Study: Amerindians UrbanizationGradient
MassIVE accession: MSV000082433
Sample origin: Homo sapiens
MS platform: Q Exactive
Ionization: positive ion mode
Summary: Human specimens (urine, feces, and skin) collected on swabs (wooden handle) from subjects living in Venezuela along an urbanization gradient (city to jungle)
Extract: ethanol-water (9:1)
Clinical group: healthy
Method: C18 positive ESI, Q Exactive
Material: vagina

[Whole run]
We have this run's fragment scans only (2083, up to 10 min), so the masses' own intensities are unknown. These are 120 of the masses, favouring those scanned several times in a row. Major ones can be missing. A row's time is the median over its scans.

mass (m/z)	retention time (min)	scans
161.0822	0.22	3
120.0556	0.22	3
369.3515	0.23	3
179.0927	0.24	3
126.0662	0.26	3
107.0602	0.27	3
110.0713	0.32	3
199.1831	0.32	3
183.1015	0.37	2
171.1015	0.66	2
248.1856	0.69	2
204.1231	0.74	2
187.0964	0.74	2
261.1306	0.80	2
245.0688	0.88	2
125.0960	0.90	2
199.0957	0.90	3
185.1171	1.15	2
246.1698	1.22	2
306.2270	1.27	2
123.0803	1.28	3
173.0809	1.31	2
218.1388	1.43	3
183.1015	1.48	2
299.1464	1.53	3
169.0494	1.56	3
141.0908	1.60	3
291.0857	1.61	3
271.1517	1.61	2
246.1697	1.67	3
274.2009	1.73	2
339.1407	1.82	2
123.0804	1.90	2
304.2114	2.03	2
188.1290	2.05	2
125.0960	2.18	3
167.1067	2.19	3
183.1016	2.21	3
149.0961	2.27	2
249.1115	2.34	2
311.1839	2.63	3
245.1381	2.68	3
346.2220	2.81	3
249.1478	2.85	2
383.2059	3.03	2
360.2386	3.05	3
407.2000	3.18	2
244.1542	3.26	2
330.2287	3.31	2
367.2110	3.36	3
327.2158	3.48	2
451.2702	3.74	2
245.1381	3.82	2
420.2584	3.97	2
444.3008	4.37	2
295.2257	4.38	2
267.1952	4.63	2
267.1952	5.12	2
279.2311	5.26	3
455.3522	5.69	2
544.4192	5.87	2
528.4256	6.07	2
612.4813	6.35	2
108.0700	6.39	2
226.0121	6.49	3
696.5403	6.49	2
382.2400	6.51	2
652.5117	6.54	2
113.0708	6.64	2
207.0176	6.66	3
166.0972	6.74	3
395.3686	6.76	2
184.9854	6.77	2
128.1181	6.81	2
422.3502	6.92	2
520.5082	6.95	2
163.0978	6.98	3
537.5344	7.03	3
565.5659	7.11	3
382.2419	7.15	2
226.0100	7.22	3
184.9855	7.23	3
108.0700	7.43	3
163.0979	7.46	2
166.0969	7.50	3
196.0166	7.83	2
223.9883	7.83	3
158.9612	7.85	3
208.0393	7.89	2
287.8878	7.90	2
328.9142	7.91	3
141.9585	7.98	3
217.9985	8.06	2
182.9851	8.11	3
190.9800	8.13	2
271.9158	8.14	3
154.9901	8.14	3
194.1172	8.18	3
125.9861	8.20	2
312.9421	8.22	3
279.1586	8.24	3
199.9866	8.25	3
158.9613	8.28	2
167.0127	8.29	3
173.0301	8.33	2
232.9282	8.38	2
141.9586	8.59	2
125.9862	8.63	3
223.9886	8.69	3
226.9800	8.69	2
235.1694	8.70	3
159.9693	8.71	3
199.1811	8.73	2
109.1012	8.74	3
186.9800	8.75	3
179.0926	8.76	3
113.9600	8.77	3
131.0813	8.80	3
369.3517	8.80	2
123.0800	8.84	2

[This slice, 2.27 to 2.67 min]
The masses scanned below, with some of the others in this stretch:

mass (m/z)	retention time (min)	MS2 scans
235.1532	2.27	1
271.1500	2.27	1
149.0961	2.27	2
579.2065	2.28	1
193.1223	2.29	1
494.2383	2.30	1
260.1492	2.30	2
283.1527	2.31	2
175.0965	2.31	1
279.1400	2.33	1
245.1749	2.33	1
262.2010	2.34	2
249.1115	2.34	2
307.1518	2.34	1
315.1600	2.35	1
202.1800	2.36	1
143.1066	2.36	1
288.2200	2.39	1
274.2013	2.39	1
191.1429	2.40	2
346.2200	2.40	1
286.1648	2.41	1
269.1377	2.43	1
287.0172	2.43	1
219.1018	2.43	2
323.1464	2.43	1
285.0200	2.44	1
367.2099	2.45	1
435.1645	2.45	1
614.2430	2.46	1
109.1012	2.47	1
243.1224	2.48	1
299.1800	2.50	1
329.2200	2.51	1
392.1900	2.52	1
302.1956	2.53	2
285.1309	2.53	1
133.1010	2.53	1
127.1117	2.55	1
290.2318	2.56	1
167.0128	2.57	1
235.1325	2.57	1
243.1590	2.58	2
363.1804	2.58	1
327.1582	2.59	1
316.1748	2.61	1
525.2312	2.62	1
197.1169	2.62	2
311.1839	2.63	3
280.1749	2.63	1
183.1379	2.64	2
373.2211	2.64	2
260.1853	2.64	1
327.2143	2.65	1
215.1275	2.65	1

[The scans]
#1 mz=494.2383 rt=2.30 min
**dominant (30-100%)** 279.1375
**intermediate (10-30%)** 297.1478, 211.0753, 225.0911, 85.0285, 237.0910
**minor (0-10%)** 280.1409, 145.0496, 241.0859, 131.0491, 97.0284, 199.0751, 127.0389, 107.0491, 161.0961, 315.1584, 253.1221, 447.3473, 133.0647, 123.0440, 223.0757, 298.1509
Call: Ion C25H36NO9+, likely [M+NH4]+ of C25H32O9; structure open. Much of the strong signal is not assigned to this ion.

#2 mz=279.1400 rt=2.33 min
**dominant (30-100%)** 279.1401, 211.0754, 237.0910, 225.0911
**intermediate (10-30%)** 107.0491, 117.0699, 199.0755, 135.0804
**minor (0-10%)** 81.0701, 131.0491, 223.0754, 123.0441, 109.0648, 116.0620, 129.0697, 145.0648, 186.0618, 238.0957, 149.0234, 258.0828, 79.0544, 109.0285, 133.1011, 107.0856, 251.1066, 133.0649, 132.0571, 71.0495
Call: Fragments with one fitting formula: 129.0697 C10H9+, 117.0699 C9H9+, 107.0856 C8H11+, 81.0701 C6H9+, 79.0544 C6H7+, 71.0495 C4H7O+. Formula: undetermined. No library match.

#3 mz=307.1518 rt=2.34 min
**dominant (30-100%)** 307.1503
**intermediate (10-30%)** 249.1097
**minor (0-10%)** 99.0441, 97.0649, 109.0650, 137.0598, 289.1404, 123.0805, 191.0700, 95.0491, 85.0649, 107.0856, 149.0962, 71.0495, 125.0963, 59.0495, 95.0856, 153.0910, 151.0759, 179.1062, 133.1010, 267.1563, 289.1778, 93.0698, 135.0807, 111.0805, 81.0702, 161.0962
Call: Ion C15H24NaO5+, likely [M+Na]+ of C15H24O5; structure open.
Annotated peaks: 59.0495 C3H7O+; 71.0495 C4H7O+; 81.0702 C6H9+; 85.0649 C5H9O+; 93.0698 C7H9+; 95.0491 C6H7O+; 95.0856 C7H11+; 97.0649 C6H9O+; 99.0441 C5H7O2+; 107.0856 C8H11+; 109.0650 C7H9O+ (loss of C8H15NaO4); 111.0805 C7H11O+ (loss of C8H13NaO4); 137.0598 C8H9O2+ (loss of C7H15NaO3); 149.0962 C10H13O+ (loss of C5H11NaO4); 151.0759 C9H11O2+ (loss of C6H13NaO3); 153.0910 C9H13O2+ (loss of C6H11NaO3); 161.0962 C11H13O+; 179.1062 C11H15O2+ (loss of C4H9NaO3); 249.1097 C12H18NaO4+ (loss of C3H6O); 289.1404 C15H22NaO4+ (loss of H2O); 307.1503 C15H24NaO5+ precursor

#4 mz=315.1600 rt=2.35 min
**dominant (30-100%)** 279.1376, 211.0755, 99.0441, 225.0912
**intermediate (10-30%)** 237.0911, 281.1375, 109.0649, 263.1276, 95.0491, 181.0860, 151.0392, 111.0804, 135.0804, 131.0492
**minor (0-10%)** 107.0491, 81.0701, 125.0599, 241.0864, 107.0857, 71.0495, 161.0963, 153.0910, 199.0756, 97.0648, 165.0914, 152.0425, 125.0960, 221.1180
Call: Ion C19H23O4+, likely [M+H]+ of C19H22O4; structure open.
Annotated peaks: 71.0495 C4H7O+; 81.0701 C6H9+; 95.0491 C6H7O+; 97.0648 C6H9O+; 99.0441 C5H7O2+; 107.0491 C7H7O+; 107.0857 C8H11+; 109.0649 C7H9O+; 111.0804 C7H11O+; 125.0599 C7H9O2+ (loss of C12H14O2); 131.0492 C9H7O+ (loss of C10H16O3); 151.0392 C8H7O3+ (loss of C11H16O); 153.0910 C9H13O2+ (loss of C10H10O2); 161.0963 C11H13O+ (loss of C8H10O3); 165.0914 C10H13O2+ (loss of C9H10O2); 181.0860 C10H13O3+ (loss of C9H10O); 199.0756 C13H11O2+ (loss of C6H12O2); 211.0755 C14H11O2+ (loss of C5H12O2); 221.1180 C13H17O3+ (loss of C6H6O); 225.0912 C15H13O2+ (loss of C4H10O2); 237.0911 C16H13O2+; 241.0864 C15H13O3+ (loss of C4H10O); 263.1276 C15H19O4+ (loss of C4H4); 279.1376 C19H19O2+ (loss of 2 H2O)

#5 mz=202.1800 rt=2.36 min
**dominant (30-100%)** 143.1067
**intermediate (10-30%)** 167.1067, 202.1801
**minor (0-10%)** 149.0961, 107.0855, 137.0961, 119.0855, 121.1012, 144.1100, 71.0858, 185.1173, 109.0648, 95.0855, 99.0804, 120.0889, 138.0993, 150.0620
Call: [M]+ of C11H24NO2, probably Hexanoylcholine, CCCCCC(=O)OCC[N+](C)(C)C. Likely class: Organonitrogen compounds.
Chance of each structure for C11H24NO2 [M]+: Hexanoylcholine, CCCCCC(=O)OCC[N+](C)(C)C 0.72; something else 0.28
Annotated peaks: 107.0855 C8H11+; 143.1067 C8H15O2+ (*CCOC(=O)CCCCC); 202.1801 C11H24NO2+ precursor

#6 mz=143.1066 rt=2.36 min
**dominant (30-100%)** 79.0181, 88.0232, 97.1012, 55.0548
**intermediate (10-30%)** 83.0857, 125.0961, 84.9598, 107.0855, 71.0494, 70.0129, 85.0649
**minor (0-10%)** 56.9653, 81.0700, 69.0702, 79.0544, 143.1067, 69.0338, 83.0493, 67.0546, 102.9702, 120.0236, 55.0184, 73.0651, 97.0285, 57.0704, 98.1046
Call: The ion is C8H15O2+. Possibly formed in the source. Much of the strong signal is not assigned to this ion.

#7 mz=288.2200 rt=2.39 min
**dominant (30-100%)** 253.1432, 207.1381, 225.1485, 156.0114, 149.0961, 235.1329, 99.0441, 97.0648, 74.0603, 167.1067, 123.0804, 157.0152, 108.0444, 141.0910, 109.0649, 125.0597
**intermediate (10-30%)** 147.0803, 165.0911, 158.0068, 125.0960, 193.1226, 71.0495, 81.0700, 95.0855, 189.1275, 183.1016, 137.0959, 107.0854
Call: Fragments with one fitting formula: 95.0855 C7H11+, 81.0700 C6H9+, 74.0603 C3H8NO+, 71.0495 C4H7O+. Formula: undetermined. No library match.

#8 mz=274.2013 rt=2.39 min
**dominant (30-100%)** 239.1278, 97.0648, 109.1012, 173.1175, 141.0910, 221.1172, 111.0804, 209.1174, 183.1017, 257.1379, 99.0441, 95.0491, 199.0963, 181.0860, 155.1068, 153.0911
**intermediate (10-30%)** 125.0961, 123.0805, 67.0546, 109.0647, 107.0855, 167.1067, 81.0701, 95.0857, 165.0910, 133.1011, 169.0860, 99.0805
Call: Ion C14H28NO4+, likely [M+NH4]+ of C14H24O4; structure open.
Annotated peaks: 67.0546 C5H7+; 81.0701 C6H9+ (loss of C8H19NO4); 95.0491 C6H7O+; 95.0857 C7H11+ (loss of C7H17NO4); 97.0648 C6H9O+ (loss of C8H19NO3); 99.0441 C5H7O2+ (loss of C9H21NO2); 99.0805 C6H11O+ (loss of C8H17NO3); 107.0855 C8H11+; 109.0647 C7H9O+; 109.1012 C8H13+ (loss of C6H15NO4); 111.0804 C7H11O+ (loss of C7H17NO3); 141.0910 C8H13O2+ (loss of C6H15NO2); 155.1068 C9H15O2+ (loss of C5H13NO2); 173.1175 C9H17O3+ (loss of C5H11NO)

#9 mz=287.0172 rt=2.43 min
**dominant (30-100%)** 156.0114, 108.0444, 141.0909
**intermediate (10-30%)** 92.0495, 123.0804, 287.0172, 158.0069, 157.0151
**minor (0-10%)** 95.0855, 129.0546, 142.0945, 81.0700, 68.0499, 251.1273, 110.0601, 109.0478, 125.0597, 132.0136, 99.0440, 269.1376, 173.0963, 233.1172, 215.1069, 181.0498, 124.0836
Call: Fragments with one fitting formula: 81.0700 C6H9+. Formula: undetermined. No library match.

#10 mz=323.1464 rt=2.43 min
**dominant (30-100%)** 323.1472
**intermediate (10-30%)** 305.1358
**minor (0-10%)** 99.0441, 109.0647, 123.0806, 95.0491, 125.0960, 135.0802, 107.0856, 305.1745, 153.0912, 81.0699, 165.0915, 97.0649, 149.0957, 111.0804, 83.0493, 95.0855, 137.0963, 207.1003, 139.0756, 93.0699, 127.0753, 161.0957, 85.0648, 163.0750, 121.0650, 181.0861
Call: Ion C15H24NaO6+, likely [M+Na]+ of C15H24O6; structure open.
Annotated peaks: 81.0699 C6H9+; 83.0493 C5H7O+; 85.0648 C5H9O+; 93.0699 C7H9+; 95.0491 C6H7O+; 95.0855 C7H11+; 97.0649 C6H9O+; 99.0441 C5H7O2+; 107.0856 C8H11+; 109.0647 C7H9O+; 111.0804 C7H11O+; 121.0650 C8H9O+; 127.0753 C7H11O2+ (loss of C8H13NaO4); 137.0963 C9H13O+ (loss of C6H11NaO5); 139.0756 C8H11O2+ (loss of C7H13NaO4); 149.0957 C10H13O+ (loss of C5H11NaO5); 153.0912 C9H13O2+ (loss of C6H11NaO4); 161.0957 C11H13O+; 163.0750 C10H11O2+; 165.0915 C10H13O2+ (loss of C5H11NaO4); 181.0861 C10H13O3+ (loss of C5H11NaO3); 305.1358 C15H22NaO5+ (loss of H2O); 323.1472 C15H24NaO6+ precursor

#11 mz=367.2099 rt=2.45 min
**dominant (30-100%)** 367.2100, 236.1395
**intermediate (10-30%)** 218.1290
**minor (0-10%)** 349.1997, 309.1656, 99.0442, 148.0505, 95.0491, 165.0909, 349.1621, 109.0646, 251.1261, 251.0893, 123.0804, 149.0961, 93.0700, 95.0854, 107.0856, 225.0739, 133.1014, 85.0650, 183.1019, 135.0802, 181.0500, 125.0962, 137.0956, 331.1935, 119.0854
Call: [M+Na]+ of C18H32O6; a weak lead is delta14-9-PhytoF, CCC(O)C=CC(O)C1CC(O)C(CCCCCCCC(=O)O)O1 or something close to it.
Chance of each structure for C18H32O6 [M+Na]+: delta14-9-PhytoF, CCC(O)C=CC(O)C1CC(O)C(CCCCCCCC(=O)O)O1 0.14; delta10-13-PhytoF, CCC1OC(C(O)C=CC(O)CCCCCCCC(=O)O)CC1O 0.06; delta14-10-PhytoF, CCC(O)C=CC1OC(C(O)CCCCCCCC(=O)O)CC1O 0.06; FA 18:2+4O, CCC(O)C1CC(O)C(C=CC(O)CCCCCCCC(=O)O)O1 0.06; CCC(O)C1CC(O)C(CC=CCC(O)CCCCCC(=O)O)O1 0.05; something else 0.63
Annotated peaks: 95.0491 C6H7O+; 99.0442 C5H7O2+; 109.0646 C7H9O+; 165.0909 C10H13O2+; 309.1656 C15H26NaO5+ (loss of C3H6O); 349.1997 C18H30NaO5+ (loss of H2O); 367.2100 C18H32NaO6+ precursor

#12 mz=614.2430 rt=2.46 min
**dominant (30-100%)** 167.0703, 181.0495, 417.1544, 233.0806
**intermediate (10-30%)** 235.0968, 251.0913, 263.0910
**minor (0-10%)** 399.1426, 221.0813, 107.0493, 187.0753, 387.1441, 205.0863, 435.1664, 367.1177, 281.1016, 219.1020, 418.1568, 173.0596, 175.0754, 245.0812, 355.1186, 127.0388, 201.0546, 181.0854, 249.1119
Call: [M+NH4]+ of C28H36O14; a weak lead is COc1cc(C(=O)C2COC(c3cc(OC)c(OC4OC(CO)C(O)C(O)C4O)c(OC)c3)C2CO)cc(OC)c1O or something close to it. Likely class: Lignan glycosides.
Annotated peaks: 107.0493 C7H7O+; 167.0703 C9H11O3+; 181.0495 C9H9O4+; 187.0753 C12H11O2+; 205.0863 C12H13O3+; 219.1020 C13H15O3+; 221.0813 C12H13O4+; 233.0806 C13H13O4+; 235.0968 C13H15O4+; 251.0913 C13H15O5+; 263.0910 C14H15O5+; 281.1016 C14H17O6+; 387.1441 C21H23O7+; 417.1544 C22H25O8+ (loss of C6H15NO6); 435.1664 C22H27O9+ (loss of C6H13NO5)

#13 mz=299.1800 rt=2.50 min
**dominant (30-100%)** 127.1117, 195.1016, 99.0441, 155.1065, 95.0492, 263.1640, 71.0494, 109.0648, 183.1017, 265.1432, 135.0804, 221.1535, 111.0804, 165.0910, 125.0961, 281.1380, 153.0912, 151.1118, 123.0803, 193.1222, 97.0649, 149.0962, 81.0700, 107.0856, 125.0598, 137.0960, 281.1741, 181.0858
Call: Fragments with one fitting formula: 107.0856 C8H11+, 81.0700 C6H9+, 71.0494 C4H7O+. Formula: undetermined. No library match.

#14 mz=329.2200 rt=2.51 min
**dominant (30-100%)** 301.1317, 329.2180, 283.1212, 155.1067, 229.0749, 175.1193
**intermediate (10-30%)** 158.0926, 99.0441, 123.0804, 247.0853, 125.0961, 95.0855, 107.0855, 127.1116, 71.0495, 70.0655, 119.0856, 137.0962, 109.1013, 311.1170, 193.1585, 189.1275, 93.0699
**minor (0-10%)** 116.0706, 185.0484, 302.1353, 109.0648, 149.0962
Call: Best ion formula, uncertain: C15H29N4O4+.
Annotated peaks: 70.0655 C4H8N+; 71.0495 C4H7O+; 93.0699 C7H9+; 95.0855 C7H11+; 99.0441 C5H7O2+; 107.0855 C8H11+; 109.0648 C7H9O+; 109.1013 C8H13+; 116.0706 C5H10NO2+; 119.0856 C9H11+; 127.1116 C8H15O+; 137.0962 C9H13O+ (loss of C6H16N4O3); 149.0962 C10H13O+ (loss of C5H16N4O3); 155.1067 C9H15O2+ (loss of C6H14N4O2); 158.0926 C6H12N3O2+ (loss of C9H17NO2); 175.1193 C6H15N4O2+ (loss of C9H14O2); 189.1275 C13H17O+; 193.1585 C13H21O+ (loss of C2H8N4O3); 329.2180 C15H29N4O4+ precursor

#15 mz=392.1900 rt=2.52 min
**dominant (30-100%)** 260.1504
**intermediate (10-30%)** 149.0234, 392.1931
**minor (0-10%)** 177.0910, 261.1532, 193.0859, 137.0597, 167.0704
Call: Likely magnesium adduct ion: MgC16H33N2O5Cl+.

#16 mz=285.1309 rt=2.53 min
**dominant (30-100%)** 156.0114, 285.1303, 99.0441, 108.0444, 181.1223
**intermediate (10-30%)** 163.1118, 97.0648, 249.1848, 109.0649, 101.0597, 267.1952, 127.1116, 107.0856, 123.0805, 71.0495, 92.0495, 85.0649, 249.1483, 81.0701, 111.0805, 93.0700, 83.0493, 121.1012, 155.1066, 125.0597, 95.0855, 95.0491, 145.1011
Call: Best ion formula, uncertain: C12H22NaO6+. Another ion of the same compound would help confirm this.
Annotated peaks: 71.0495 C4H7O+; 81.0701 C6H9+; 83.0493 C5H7O+; 85.0649 C5H9O+; 93.0700 C7H9+; 95.0491 C6H7O+; 95.0855 C7H11+ (loss of C5H11NaO6); 97.0648 C6H9O+ (loss of C6H13NaO5); 99.0441 C5H7O2+ (loss of C7H15NaO4); 101.0597 C5H9O2+ (loss of C7H13NaO4); 107.0856 C8H11+; 109.0649 C7H9O+; 111.0805 C7H11O+ (loss of C5H11NaO5); 125.0597 C7H9O2+; 127.1116 C8H15O+ (loss of C4H7NaO5); 145.1011 C11H13+; 155.1066 C9H15O2+ (loss of C3H7NaO4); 163.1118 C11H15O+; 181.1223 C11H17O2+; 285.1303 C12H22NaO6+ precursor

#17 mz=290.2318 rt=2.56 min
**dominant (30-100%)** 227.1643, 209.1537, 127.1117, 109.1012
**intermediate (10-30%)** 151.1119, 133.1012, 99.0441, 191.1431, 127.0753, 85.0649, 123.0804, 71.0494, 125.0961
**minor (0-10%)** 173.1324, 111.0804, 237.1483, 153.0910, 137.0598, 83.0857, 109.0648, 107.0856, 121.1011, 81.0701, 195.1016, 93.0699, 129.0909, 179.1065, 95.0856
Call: Ion C15H32NO4+, likely [M+NH4]+ of C15H28O4; structure open.
Annotated peaks: 71.0494 C4H7O+; 81.0701 C6H9+; 83.0857 C6H11+; 85.0649 C5H9O+; 93.0699 C7H9+; 95.0856 C7H11+; 99.0441 C5H7O2+; 107.0856 C8H11+; 109.0648 C7H9O+; 109.1012 C8H13+; 111.0804 C7H11O+; 127.0753 C7H11O2+; 127.1117 C8H15O+ (loss of C7H17NO3); 129.0909 C7H13O2+ (loss of C8H19NO2); 137.0598 C8H9O2+; 151.1119 C10H15O+; 153.0910 C9H13O2+; 173.1324 C13H17+; 191.1431 C13H19O+; 209.1537 C13H21O2+; 227.1643 C13H23O3+

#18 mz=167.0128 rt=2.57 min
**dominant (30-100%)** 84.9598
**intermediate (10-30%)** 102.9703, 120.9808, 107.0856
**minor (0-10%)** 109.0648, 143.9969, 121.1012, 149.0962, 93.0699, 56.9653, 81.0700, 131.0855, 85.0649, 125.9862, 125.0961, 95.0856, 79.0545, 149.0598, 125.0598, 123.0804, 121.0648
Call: Likely inorganic or metal-containing ion.

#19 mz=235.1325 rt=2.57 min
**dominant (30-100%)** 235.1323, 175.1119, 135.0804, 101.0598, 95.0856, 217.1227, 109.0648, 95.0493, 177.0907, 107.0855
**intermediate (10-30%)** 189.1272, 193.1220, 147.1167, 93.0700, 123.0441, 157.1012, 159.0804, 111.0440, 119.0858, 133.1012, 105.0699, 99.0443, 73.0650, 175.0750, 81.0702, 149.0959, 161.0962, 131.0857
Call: The ion is C14H19O3+.
Annotated peaks: 73.0650 C4H9O+ (loss of C10H10O2); 81.0702 C6H9+ (loss of C8H10O3); 93.0700 C7H9+ (loss of C7H10O3); 95.0493 C6H7O+ (loss of C8H12O2); 95.0856 C7H11+ (loss of C7H8O3); 99.0443 C5H7O2+ (loss of C9H12O); 101.0598 C5H9O2+ (loss of C9H10O); 105.0699 C8H9+ (loss of C6H10O3); 107.0855 C8H11+ (loss of C6H8O3); 109.0648 C7H9O+ (loss of C7H10O2); 111.0440 C6H7O2+ (loss of C8H12O); 119.0858 C9H11+ (loss of C5H8O3); 123.0441 C7H7O2+ (loss of C7H12O); 131.0857 C10H11+ (loss of C4H8O3); 147.1167 C11H15+ (loss of C3H4O3); 149.0959 C10H13O+ (loss of C4H6O2); 157.1012 C12H13+ (loss of C2H6O3); 159.0804 C11H11O+ (loss of C3H8O2); 161.0962 C11H13O+ (loss of C3H6O2); 175.0750 C11H11O2+ (loss of C3H8O); 175.1119 C12H15O+ (loss of C2H4O2); 177.0907 C11H13O2+ (loss of C3H6O); 189.1272 C13H17O+ (loss of CH2O2); 193.1220 C12H17O2+ (loss of C2H2O); 217.1227 C14H17O2+ (loss of H2O); 235.1323 C14H19O3+ precursor

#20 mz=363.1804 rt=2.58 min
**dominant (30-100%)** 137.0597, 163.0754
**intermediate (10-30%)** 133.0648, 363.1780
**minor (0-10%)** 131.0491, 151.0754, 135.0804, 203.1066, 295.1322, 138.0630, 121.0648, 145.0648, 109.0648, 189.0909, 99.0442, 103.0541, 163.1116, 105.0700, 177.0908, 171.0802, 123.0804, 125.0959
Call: Tentative: Secoisolariciresinol (C20H26O6, [M+H]+), COc1cc(CC(CO)C(CO)Cc2ccc(O)c(OC)c2)ccc1O, or a close isomer. (Lignans, neolignans and related compounds > Dibenzylbutane lignans).
Annotated peaks: 103.0541 C8H7+; 105.0700 C8H9+; 131.0491 C9H7O+; 133.0648 C9H9O+; 137.0597 C8H9O2+; 145.0648 C10H9O+; 151.0754 C9H11O2+; 163.0754 C10H11O2+; 171.0802 C12H11O+ (loss of C8H16O5); 189.0909 C12H13O2+ (loss of C8H14O4); 203.1066 C13H15O2+ (loss of C7H12O4); 363.1780 C20H27O6+ precursor

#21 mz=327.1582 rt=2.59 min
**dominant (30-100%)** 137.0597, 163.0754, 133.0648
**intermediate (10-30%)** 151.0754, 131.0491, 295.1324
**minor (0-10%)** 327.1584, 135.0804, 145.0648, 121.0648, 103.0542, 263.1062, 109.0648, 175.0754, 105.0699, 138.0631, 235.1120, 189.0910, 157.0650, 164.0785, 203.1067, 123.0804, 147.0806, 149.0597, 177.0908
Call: Elutes with scan 20, and together they fit one molecule, C20H26O6, as [M+H]+ there and [M+H-2H2O]+ here. That would make the ion C20H23O4+.
Annotated peaks: 103.0542 C8H7+; 121.0648 C8H9O+; 131.0491 C9H7O+ (loss of C11H16O3); 133.0648 C9H9O+ (loss of C11H14O3); 137.0597 C8H9O2+ (loss of C12H14O2); 145.0648 C10H9O+ (loss of C10H14O3); 151.0754 C9H11O2+ (loss of C11H12O2); 163.0754 C10H11O2+ (loss of C10H12O2); 263.1062 C18H15O2+; 295.1324 C19H19O3+ (loss of CH4O); 327.1584 C20H23O4+ precursor

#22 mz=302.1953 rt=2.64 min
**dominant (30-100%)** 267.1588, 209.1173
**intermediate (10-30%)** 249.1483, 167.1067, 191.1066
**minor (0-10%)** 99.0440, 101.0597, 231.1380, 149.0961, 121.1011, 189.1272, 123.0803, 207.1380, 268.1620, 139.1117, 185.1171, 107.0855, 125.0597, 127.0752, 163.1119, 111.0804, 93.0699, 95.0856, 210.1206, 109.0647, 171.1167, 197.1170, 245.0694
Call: The ion is C15H28NO5+.
Annotated peaks: 99.0440 C5H7O2+; 101.0597 C5H9O2+; 107.0855 C8H11+ (loss of C7H17NO5); 125.0597 C7H9O2+ (loss of C8H19NO3); 127.0752 C7H11O2+ (loss of C8H17NO3); 139.1117 C9H15O+ (loss of C6H13NO4); 149.0961 C10H13O+; 167.1067 C10H15O2+ (loss of C5H13NO3); 185.1171 C10H17O3+ (loss of C5H11NO2); 189.1272 C13H17O+; 191.1066 C12H15O2+; 207.1380 C13H19O2+; 209.1173 C12H17O3+; 231.1380 C15H19O2+; 249.1483 C15H21O3+ (loss of 2 H2O + NH3); 267.1588 C15H23O4+ (loss of H2O + NH3)

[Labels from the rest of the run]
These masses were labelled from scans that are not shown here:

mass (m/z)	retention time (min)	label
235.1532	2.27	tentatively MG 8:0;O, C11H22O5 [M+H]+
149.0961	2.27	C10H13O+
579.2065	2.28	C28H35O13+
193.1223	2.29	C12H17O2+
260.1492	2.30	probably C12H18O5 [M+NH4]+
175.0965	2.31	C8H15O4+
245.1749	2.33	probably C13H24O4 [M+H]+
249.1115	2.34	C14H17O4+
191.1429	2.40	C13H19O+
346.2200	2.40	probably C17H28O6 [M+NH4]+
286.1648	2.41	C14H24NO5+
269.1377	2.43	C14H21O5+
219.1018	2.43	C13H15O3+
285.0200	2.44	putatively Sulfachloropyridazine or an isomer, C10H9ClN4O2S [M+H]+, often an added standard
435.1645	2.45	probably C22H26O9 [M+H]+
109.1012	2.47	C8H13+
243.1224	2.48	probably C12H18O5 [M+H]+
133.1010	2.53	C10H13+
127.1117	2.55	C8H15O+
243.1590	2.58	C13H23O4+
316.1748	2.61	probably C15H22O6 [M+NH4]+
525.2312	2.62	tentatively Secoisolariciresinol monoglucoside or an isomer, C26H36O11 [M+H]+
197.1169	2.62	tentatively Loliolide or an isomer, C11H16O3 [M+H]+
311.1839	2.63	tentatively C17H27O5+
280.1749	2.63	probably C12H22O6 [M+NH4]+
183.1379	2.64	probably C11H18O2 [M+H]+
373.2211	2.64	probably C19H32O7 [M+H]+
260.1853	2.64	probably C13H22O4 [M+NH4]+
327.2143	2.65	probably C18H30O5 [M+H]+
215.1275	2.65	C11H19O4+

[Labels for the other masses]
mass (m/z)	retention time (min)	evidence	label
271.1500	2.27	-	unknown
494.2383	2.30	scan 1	probably C25H32O9 [M+NH4]+ (the spectrum may be mixed)
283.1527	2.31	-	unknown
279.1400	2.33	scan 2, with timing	probably [M+H-2H2O]+ of the molecule that gives 315.1600 (C19H22O4)
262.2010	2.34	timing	probably [M+NH4]+ of the molecule that gives 245.1749 (C13H24O4)
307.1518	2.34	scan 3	probably C15H24O5 [M+Na]+
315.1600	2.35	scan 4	probably C19H22O4 [M+H]+
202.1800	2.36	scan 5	likely Hexanoylcholine, C11H24NO2 [M]+
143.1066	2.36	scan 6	probably C8H15O2+ (the spectrum may be mixed)
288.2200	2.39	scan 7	unknown
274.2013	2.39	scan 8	probably C14H24O4 [M+NH4]+
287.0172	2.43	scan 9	unknown
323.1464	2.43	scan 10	probably C15H24O6 [M+Na]+
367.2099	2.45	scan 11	tentatively delta14-9-PhytoF or an isomer, C18H32O6 [M+Na]+
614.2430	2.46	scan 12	tentatively COc1cc(C(=O)C2COC(c3cc(OC)c(OC4OC(CO)C(O)C(O)C4O)c(OC)c3)C2CO)cc(OC)c1O or an isomer, C28H36O14 [M+NH4]+
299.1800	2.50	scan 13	unknown
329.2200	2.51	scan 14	tentatively C15H29N4O4+
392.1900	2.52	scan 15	probably a magnesium adduct ion
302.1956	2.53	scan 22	C15H28NO5+
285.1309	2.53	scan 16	tentatively C12H22NaO6+
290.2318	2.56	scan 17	probably C15H28O4 [M+NH4]+
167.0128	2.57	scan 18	probably an inorganic or metal-containing ion
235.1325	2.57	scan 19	C14H19O3+
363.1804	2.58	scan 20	tentatively Secoisolariciresinol or an isomer, C20H26O6 [M+H]+
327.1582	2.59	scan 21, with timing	probably [M+H-2H2O]+ of the molecule that gives 363.1804 (tentatively Secoisolariciresinol or an isomer)

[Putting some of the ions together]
- At 2.33 min, 2 masses probably come from one molecule, C13H24O4: 245.1749 [M+H]+ and 262.2010 [M+NH4]+.
- At 2.35 min, 2 masses probably come from one molecule, C19H22O4: 315.1600 [M+H]+ and 279.1400 [M+H-2H2O]+.
- At 2.58 min, 2 masses probably come from one molecule, tentatively Secoisolariciresinol or an isomer (C20H26O6): 363.1804 [M+H]+ and 327.1582 [M+H-2H2O]+.